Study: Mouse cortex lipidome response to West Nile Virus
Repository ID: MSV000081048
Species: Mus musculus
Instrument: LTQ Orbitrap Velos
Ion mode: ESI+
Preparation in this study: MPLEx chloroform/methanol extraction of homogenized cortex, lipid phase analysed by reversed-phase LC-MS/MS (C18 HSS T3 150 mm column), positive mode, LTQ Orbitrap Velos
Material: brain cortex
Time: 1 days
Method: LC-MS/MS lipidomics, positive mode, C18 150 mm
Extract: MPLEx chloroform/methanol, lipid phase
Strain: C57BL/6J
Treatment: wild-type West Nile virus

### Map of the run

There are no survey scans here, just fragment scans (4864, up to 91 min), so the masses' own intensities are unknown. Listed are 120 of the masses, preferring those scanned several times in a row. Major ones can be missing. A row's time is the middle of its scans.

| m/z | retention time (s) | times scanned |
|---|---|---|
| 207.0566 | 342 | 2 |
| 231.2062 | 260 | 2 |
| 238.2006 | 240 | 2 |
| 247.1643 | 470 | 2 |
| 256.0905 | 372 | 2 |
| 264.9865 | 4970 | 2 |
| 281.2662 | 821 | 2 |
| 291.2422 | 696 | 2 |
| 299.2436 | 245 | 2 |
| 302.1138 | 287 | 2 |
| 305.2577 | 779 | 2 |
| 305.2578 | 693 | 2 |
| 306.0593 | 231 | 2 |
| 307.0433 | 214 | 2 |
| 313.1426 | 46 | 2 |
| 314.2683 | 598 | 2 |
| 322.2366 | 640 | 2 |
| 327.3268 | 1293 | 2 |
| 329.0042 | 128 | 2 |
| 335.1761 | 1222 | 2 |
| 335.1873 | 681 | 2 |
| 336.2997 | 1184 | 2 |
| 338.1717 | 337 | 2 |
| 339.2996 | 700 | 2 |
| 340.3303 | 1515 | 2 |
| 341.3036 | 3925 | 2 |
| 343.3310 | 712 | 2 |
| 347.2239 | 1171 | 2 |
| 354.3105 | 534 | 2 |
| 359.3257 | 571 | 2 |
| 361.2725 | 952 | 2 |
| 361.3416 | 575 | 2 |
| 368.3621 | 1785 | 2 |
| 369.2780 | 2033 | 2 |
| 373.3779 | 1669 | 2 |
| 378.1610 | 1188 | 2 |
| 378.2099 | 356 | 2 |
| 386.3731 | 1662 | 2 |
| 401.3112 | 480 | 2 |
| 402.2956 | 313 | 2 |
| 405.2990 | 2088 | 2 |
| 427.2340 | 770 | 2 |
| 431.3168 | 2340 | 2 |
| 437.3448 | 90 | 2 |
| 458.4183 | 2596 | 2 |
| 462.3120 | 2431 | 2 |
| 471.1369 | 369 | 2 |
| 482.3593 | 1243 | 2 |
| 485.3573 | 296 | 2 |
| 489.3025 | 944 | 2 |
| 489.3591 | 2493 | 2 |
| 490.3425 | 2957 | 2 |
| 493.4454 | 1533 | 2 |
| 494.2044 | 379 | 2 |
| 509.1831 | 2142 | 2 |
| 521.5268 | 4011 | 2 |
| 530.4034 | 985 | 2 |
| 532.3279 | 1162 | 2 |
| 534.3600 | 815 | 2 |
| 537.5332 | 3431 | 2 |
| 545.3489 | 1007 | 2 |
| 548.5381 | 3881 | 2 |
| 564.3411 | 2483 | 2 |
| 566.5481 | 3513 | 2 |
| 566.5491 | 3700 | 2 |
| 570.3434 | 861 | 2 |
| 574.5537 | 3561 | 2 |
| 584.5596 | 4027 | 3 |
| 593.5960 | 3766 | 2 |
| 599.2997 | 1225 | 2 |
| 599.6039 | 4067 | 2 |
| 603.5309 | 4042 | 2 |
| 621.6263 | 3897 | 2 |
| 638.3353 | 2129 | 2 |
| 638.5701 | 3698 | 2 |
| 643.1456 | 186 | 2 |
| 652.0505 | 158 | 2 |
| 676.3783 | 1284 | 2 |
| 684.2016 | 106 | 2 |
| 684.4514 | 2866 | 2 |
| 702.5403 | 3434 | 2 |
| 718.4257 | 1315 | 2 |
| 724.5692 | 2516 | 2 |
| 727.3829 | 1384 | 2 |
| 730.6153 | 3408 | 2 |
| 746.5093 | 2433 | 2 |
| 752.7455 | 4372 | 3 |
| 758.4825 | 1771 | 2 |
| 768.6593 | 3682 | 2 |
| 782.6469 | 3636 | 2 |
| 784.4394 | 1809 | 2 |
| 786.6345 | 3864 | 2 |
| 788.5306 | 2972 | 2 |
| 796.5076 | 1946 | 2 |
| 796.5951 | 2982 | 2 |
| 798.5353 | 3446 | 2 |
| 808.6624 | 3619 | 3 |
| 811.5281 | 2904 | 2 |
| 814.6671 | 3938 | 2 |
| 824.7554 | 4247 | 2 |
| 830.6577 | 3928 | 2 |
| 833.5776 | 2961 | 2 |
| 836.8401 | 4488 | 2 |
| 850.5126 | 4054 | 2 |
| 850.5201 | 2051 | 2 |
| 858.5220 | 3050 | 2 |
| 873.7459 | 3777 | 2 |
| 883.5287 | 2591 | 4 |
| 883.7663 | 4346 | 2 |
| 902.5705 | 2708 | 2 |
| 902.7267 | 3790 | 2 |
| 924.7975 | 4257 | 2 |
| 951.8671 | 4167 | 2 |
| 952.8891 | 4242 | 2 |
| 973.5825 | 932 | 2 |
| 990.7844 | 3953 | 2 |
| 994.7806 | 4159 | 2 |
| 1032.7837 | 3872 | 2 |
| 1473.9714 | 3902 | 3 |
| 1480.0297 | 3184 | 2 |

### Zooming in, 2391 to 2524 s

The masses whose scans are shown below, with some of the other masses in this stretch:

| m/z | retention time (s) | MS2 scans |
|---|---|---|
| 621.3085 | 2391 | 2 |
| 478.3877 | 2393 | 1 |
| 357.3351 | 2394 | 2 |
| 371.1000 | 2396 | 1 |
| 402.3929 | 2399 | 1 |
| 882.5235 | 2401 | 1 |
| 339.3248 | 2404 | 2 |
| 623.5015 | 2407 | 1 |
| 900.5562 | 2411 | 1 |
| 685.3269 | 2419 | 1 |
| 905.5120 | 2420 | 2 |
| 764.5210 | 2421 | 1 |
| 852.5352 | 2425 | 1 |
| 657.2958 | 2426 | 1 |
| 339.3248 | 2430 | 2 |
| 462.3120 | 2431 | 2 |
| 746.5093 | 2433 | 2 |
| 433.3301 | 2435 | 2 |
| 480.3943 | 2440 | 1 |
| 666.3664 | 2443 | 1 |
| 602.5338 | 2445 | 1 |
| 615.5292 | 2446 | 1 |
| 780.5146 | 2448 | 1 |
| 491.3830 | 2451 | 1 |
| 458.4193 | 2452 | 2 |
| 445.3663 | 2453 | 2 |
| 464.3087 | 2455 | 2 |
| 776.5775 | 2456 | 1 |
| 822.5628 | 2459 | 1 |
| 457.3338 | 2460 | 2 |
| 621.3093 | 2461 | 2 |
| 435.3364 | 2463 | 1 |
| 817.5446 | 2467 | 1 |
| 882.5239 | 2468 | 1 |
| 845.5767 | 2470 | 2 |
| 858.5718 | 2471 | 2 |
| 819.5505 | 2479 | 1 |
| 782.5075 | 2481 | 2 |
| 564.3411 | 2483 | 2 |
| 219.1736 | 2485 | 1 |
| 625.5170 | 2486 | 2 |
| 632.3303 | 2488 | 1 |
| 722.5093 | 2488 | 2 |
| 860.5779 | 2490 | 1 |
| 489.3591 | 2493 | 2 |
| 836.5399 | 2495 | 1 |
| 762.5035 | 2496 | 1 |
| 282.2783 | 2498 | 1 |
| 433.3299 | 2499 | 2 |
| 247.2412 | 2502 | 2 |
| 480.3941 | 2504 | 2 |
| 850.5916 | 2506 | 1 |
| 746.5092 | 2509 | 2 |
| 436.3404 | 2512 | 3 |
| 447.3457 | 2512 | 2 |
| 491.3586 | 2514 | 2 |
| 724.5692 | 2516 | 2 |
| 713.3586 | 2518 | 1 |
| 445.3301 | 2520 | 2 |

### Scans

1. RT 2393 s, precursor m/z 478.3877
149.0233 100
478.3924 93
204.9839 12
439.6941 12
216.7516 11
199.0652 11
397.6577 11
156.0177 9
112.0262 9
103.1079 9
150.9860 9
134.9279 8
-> Ion formula probably C29H52NO4+.
Peak formulas, by exact mass: m/z 478.3924 precursor; m/z 149.0233 C8H5O3+

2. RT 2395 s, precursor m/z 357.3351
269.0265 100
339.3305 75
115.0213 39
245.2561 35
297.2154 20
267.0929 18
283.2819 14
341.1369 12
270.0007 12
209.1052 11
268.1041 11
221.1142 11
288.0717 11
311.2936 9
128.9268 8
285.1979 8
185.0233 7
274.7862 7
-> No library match. Formula: undetermined.

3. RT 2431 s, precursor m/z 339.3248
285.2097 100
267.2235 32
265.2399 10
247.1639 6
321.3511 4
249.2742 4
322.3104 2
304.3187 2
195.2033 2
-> Composition C22H43O2+; not identified further. A better scan would help confirm this. Much of the strong signal is not assigned to this ion.

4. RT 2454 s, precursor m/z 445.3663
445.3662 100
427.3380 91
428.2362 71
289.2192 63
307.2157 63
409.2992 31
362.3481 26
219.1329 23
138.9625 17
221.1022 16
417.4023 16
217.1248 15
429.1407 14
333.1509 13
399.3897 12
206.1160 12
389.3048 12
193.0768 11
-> Ion formula probably C29H49O3+. A better scan would help confirm this. Much of the strong signal is not assigned to this ion.

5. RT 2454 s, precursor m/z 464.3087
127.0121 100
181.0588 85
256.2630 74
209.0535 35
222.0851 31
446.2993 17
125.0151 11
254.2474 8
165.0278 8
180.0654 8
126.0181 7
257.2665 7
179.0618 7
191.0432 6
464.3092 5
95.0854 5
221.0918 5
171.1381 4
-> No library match. Formula: undetermined. Mass differences fit H2O to 446.2993. Fragments with one fitting formula: 126.0181 C5H4NO3+, 95.0854 C7H11+.

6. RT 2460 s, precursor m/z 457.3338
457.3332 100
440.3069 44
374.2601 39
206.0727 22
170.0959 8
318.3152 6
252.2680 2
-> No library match. Formula: undetermined. Mass differences fit NH3 to 440.3069. Fragments with one fitting formula: 170.0959 C12H12N+.

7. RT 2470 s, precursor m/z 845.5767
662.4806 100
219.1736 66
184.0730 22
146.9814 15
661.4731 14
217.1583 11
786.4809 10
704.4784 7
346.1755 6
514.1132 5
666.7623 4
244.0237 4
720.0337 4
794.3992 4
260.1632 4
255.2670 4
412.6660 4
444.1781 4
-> A weak lead: PC 40:9, C48H78NO8P, [M+NH4]+.
Peak formulas, by exact mass: m/z 260.1632 C16H22NO2+; m/z 255.2670 C17H35O+; m/z 219.1736 C15H23O+; m/z 217.1583 C15H21O+; m/z 184.0730 C5H15NO4P+

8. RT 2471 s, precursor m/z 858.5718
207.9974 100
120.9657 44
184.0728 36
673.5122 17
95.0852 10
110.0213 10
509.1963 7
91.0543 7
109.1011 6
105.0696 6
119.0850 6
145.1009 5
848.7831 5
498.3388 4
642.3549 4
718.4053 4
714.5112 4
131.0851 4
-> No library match. Formula: undetermined. Fragments with one fitting formula: 145.1009 C11H13+, 119.0850 C9H11+, 109.1011 C8H13+, 105.0696 C8H9+, 95.0852 C7H11+, 91.0543 C7H7+.

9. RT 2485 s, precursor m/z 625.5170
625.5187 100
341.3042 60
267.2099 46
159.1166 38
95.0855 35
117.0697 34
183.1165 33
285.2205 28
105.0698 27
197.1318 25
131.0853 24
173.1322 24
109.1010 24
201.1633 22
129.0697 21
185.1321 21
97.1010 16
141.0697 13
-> Ion C41H69O4+, likely [M+H-H2O]+ of C41H70O5; structure open. Likely class: Glycerolipids.
Peak formulas, by exact mass: m/z 625.5187 precursor; m/z 341.3042 C21H41O3+; m/z 285.2205 C20H29O+; m/z 267.2099 C20H27+; m/z 201.1633 C15H21+; m/z 197.1318 C15H17+; m/z 185.1321 C14H17+; m/z 183.1165 C14H15+; m/z 173.1322 C13H17+; m/z 159.1166 C12H15+; m/z 141.0697 C11H9+; m/z 131.0853 C10H11+; m/z 129.0697 C10H9+; m/z 117.0697 C9H9+; m/z 109.1010 C8H13+; m/z 105.0698 C8H9+; m/z 97.1010 C7H13+; m/z 95.0855 C7H11+

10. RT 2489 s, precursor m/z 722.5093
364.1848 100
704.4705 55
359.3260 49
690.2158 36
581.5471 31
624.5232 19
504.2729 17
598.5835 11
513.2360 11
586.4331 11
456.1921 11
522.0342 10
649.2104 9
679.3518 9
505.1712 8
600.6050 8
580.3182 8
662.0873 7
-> Composition C41H73NO7P+; not identified further. A better scan would help confirm this.

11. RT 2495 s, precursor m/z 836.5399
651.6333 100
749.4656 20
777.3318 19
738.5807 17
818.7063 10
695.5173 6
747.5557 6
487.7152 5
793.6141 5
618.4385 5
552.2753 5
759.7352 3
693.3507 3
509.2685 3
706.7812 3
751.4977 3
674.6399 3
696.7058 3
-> Ion formula probably C46H79NO10P+. A better scan would help confirm this. Much of the strong signal is not assigned to this ion.

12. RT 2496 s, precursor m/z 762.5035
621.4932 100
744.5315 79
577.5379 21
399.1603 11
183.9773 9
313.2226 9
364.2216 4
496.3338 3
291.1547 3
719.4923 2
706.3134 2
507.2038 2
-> Ion formula probably C43H73NO8P+.

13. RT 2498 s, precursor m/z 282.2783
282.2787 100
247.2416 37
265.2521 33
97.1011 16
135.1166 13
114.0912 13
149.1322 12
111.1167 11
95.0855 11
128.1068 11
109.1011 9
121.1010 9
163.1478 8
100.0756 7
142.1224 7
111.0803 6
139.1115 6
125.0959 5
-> A weak lead: FA 18:1 amide, C18H35NO, [M+H]+.
Peak formulas, by exact mass: m/z 282.2787 precursor; m/z 265.2521 C18H33O+ loss of NH3; m/z 247.2416 C18H31+ loss of H2O + NH3; m/z 149.1322 C11H17+; m/z 142.1224 C8H16NO+; m/z 139.1115 C9H15O+; m/z 135.1166 C10H15+; m/z 128.1068 C7H14NO+; m/z 125.0959 C8H13O+; m/z 121.1010 C9H13+; m/z 114.0912 C6H12NO+; m/z 111.1167 C8H15+; m/z 111.0803 C7H11O+; m/z 109.1011 C8H13+; m/z 100.0756 C5H10NO+; m/z 97.1011 C7H13+; m/z 95.0855 C7H11+

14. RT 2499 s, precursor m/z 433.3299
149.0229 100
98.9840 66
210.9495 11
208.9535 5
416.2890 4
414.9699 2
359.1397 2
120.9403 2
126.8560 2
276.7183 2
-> Ion formula probably C27H45O4+.
Candidates for C27H44O4 [M+H]+, with the chance of each: 0.16 2-O-decyl 1-O-nonyl benzene-1,2-dicarboxylate, CCCCCCCCCCOC(=O)c1ccccc1C(=O)OCCCCCCCCC; 0.84 other
Peak formulas, by exact mass: m/z 149.0229 C8H5O3+

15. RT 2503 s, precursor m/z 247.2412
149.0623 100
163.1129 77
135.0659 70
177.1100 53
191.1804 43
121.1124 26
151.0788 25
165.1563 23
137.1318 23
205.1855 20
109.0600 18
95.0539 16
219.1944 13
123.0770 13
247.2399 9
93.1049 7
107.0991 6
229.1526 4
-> Composition C18H31+; not identified further. A better scan would help confirm this. Much of the strong signal is not assigned to this ion.

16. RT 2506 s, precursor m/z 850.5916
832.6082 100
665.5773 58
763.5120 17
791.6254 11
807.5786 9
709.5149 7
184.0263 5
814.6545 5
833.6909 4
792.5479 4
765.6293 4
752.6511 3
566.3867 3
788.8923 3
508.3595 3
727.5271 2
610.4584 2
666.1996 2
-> Ion formula probably C48H85NO9P+.

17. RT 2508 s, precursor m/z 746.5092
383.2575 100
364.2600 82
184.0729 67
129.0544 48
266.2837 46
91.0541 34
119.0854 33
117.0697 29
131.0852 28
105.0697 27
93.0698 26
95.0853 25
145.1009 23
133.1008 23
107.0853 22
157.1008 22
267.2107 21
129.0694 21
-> Ion formula probably C43H73NO7P+.
Peak formulas, by exact mass: m/z 383.2575 C25H35O3+; m/z 364.2600 C18H39NO4P+; m/z 267.2107 C20H27+; m/z 266.2837 C18H36N+; m/z 184.0729 C5H15NO4P+; m/z 157.1008 C12H13+; m/z 145.1009 C11H13+; m/z 133.1008 C10H13+; m/z 131.0852 C10H11+; m/z 129.0694 C10H9+; m/z 129.0544 C6H9O3+; m/z 119.0854 C9H11+; m/z 117.0697 C9H9+; m/z 107.0853 C8H11+; m/z 105.0697 C8H9+; m/z 95.0853 C7H11+; m/z 93.0698 C7H9+; m/z 91.0541 C7H7+

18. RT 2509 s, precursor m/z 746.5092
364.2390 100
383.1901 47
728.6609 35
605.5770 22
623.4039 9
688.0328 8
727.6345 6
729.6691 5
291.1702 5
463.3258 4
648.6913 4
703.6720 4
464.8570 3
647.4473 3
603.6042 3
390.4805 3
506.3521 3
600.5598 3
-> A weak lead: PE 38:6, C43H74NO8P, [M+H-H2O]+.
Peak formulas, by exact mass: m/z 623.4039 C35H60O7P+

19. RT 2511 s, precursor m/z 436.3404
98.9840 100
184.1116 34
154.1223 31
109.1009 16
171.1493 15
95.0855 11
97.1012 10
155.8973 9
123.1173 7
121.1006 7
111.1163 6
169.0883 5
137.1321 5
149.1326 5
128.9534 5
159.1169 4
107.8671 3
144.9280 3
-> Ion formula probably C26H46NO4+. A better scan would help confirm this.

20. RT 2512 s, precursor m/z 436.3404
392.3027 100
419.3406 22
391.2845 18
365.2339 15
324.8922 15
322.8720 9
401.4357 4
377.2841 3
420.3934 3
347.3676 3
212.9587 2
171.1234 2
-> Ion formula probably C26H46NO4+. A better scan would help confirm this. Much of the strong signal is not assigned to this ion.

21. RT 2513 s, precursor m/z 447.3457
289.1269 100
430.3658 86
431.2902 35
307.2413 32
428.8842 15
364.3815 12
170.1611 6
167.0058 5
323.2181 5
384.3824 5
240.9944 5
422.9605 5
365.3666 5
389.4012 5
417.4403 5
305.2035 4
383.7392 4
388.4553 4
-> Ion formula probably C28H47O4+. A better scan would help confirm this. Much of the strong signal is not assigned to this ion.

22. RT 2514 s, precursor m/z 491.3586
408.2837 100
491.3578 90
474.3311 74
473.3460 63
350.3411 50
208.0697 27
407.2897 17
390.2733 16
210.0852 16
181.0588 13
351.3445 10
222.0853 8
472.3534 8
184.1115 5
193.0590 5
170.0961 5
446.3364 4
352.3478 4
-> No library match. Formula candidates: C27H47N4O4+ 0.53. The first would be C27H46N4O4 as [M+H]+. Assuming C27H47N4O4+: fragments: 474.3311 C27H44N3O4+, 473.3460 C27H45N4O3+, 446.3364 C26H44N3O3+, 408.2837 C22H38N3O4+, 407.2897 C23H39N2O4+, 390.2733 C22H36N3O3+, 350.3411 C23H44NO+, 184.1115 C13H14N+, 170.0961 C12H12N+.

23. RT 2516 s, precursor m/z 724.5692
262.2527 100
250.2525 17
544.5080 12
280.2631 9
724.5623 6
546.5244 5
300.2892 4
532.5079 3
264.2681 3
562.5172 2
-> A weak lead: HexCer 36:3;O2, C42H77NO8, [M+H]+.
Peak formulas, by exact mass: m/z 546.5244 C36H68NO2+; m/z 544.5080 C36H66NO2+; m/z 300.2892 C18H38NO2+; m/z 280.2631 C18H34NO+; m/z 262.2527 C18H32N+; m/z 250.2525 C17H32N+

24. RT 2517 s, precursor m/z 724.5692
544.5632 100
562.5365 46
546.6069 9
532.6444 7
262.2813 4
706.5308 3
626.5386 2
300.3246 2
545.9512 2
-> Composition C42H78NO8+; not identified further. A better scan would help confirm this.

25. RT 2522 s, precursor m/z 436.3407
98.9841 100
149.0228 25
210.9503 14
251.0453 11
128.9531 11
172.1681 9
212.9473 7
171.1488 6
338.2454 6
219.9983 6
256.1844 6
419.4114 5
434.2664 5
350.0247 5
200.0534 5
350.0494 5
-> Ion formula probably C26H46NO4+. A better scan would help confirm this.

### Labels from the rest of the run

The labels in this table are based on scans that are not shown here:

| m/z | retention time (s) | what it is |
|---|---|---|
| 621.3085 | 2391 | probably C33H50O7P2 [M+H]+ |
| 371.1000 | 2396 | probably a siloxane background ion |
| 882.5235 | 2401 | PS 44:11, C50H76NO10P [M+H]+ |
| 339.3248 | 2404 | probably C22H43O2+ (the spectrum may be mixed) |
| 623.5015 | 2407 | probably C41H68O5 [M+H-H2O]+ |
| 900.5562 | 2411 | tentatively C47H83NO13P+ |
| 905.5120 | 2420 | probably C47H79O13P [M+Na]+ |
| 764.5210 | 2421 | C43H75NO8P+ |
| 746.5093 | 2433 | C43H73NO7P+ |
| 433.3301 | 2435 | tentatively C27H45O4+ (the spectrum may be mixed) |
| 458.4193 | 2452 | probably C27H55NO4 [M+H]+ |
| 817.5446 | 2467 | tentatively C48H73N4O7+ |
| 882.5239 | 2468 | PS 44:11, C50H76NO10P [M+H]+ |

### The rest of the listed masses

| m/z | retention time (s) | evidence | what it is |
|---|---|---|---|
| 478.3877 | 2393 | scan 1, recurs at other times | tentatively C29H52NO4+ (perhaps background, or a peak's tail) |
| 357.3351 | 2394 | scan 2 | unlabelled |
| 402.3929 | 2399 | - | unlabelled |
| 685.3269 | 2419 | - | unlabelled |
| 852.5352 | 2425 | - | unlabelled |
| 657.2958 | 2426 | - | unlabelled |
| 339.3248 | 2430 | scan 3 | probably C22H43O2+ (the spectrum may be mixed) |
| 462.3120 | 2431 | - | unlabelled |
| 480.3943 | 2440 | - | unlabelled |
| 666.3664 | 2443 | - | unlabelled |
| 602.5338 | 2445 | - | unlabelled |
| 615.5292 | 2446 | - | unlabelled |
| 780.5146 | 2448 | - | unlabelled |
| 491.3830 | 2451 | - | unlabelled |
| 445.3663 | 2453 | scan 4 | tentatively C29H49O3+ (the spectrum may be mixed) |
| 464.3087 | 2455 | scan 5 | unlabelled |
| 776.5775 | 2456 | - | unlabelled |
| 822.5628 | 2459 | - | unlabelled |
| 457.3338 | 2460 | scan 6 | unlabelled |
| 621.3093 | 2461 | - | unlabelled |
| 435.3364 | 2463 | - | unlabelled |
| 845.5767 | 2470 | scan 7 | tentatively PC 40:9, C48H78NO8P [M+NH4]+ |
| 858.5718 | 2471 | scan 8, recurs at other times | unlabelled (perhaps background, or a peak's tail) |
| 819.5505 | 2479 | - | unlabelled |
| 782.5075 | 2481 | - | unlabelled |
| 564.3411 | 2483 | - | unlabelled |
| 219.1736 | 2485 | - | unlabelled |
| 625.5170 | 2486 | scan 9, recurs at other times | probably C41H70O5 [M+H-H2O]+ (perhaps background, or a peak's tail) |
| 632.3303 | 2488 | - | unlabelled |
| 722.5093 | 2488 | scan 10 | probably C41H73NO7P+ |
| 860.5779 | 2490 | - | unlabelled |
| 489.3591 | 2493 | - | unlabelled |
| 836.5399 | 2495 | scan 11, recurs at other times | tentatively C46H79NO10P+ (the spectrum may be mixed) (perhaps background, or a peak's tail) |
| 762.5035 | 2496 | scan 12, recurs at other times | tentatively C43H73NO8P+ (perhaps background, or a peak's tail) |
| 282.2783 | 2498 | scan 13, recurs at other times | tentatively FA 18:1 amide, C18H35NO [M+H]+, usually a lab contaminant (perhaps background, or a peak's tail) |
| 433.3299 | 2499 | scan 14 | tentatively C27H45O4+ |
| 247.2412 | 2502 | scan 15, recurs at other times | probably C18H31+ (the spectrum may be mixed) (perhaps background, or a peak's tail) |
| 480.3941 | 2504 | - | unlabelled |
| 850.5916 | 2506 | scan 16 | tentatively C48H85NO9P+ |
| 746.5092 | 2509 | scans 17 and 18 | tentatively PE 38:6, C43H74NO8P [M+H-H2O]+ |
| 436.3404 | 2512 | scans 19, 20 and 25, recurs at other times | tentatively C26H46NO4+ (perhaps background, or a peak's tail) |
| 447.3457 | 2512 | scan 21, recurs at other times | tentatively C28H47O4+ (the spectrum may be mixed) (perhaps background, or a peak's tail) |
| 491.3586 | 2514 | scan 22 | unlabelled |
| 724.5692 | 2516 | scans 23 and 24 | tentatively HexCer 36:3;O2, C42H77NO8 [M+H]+ |
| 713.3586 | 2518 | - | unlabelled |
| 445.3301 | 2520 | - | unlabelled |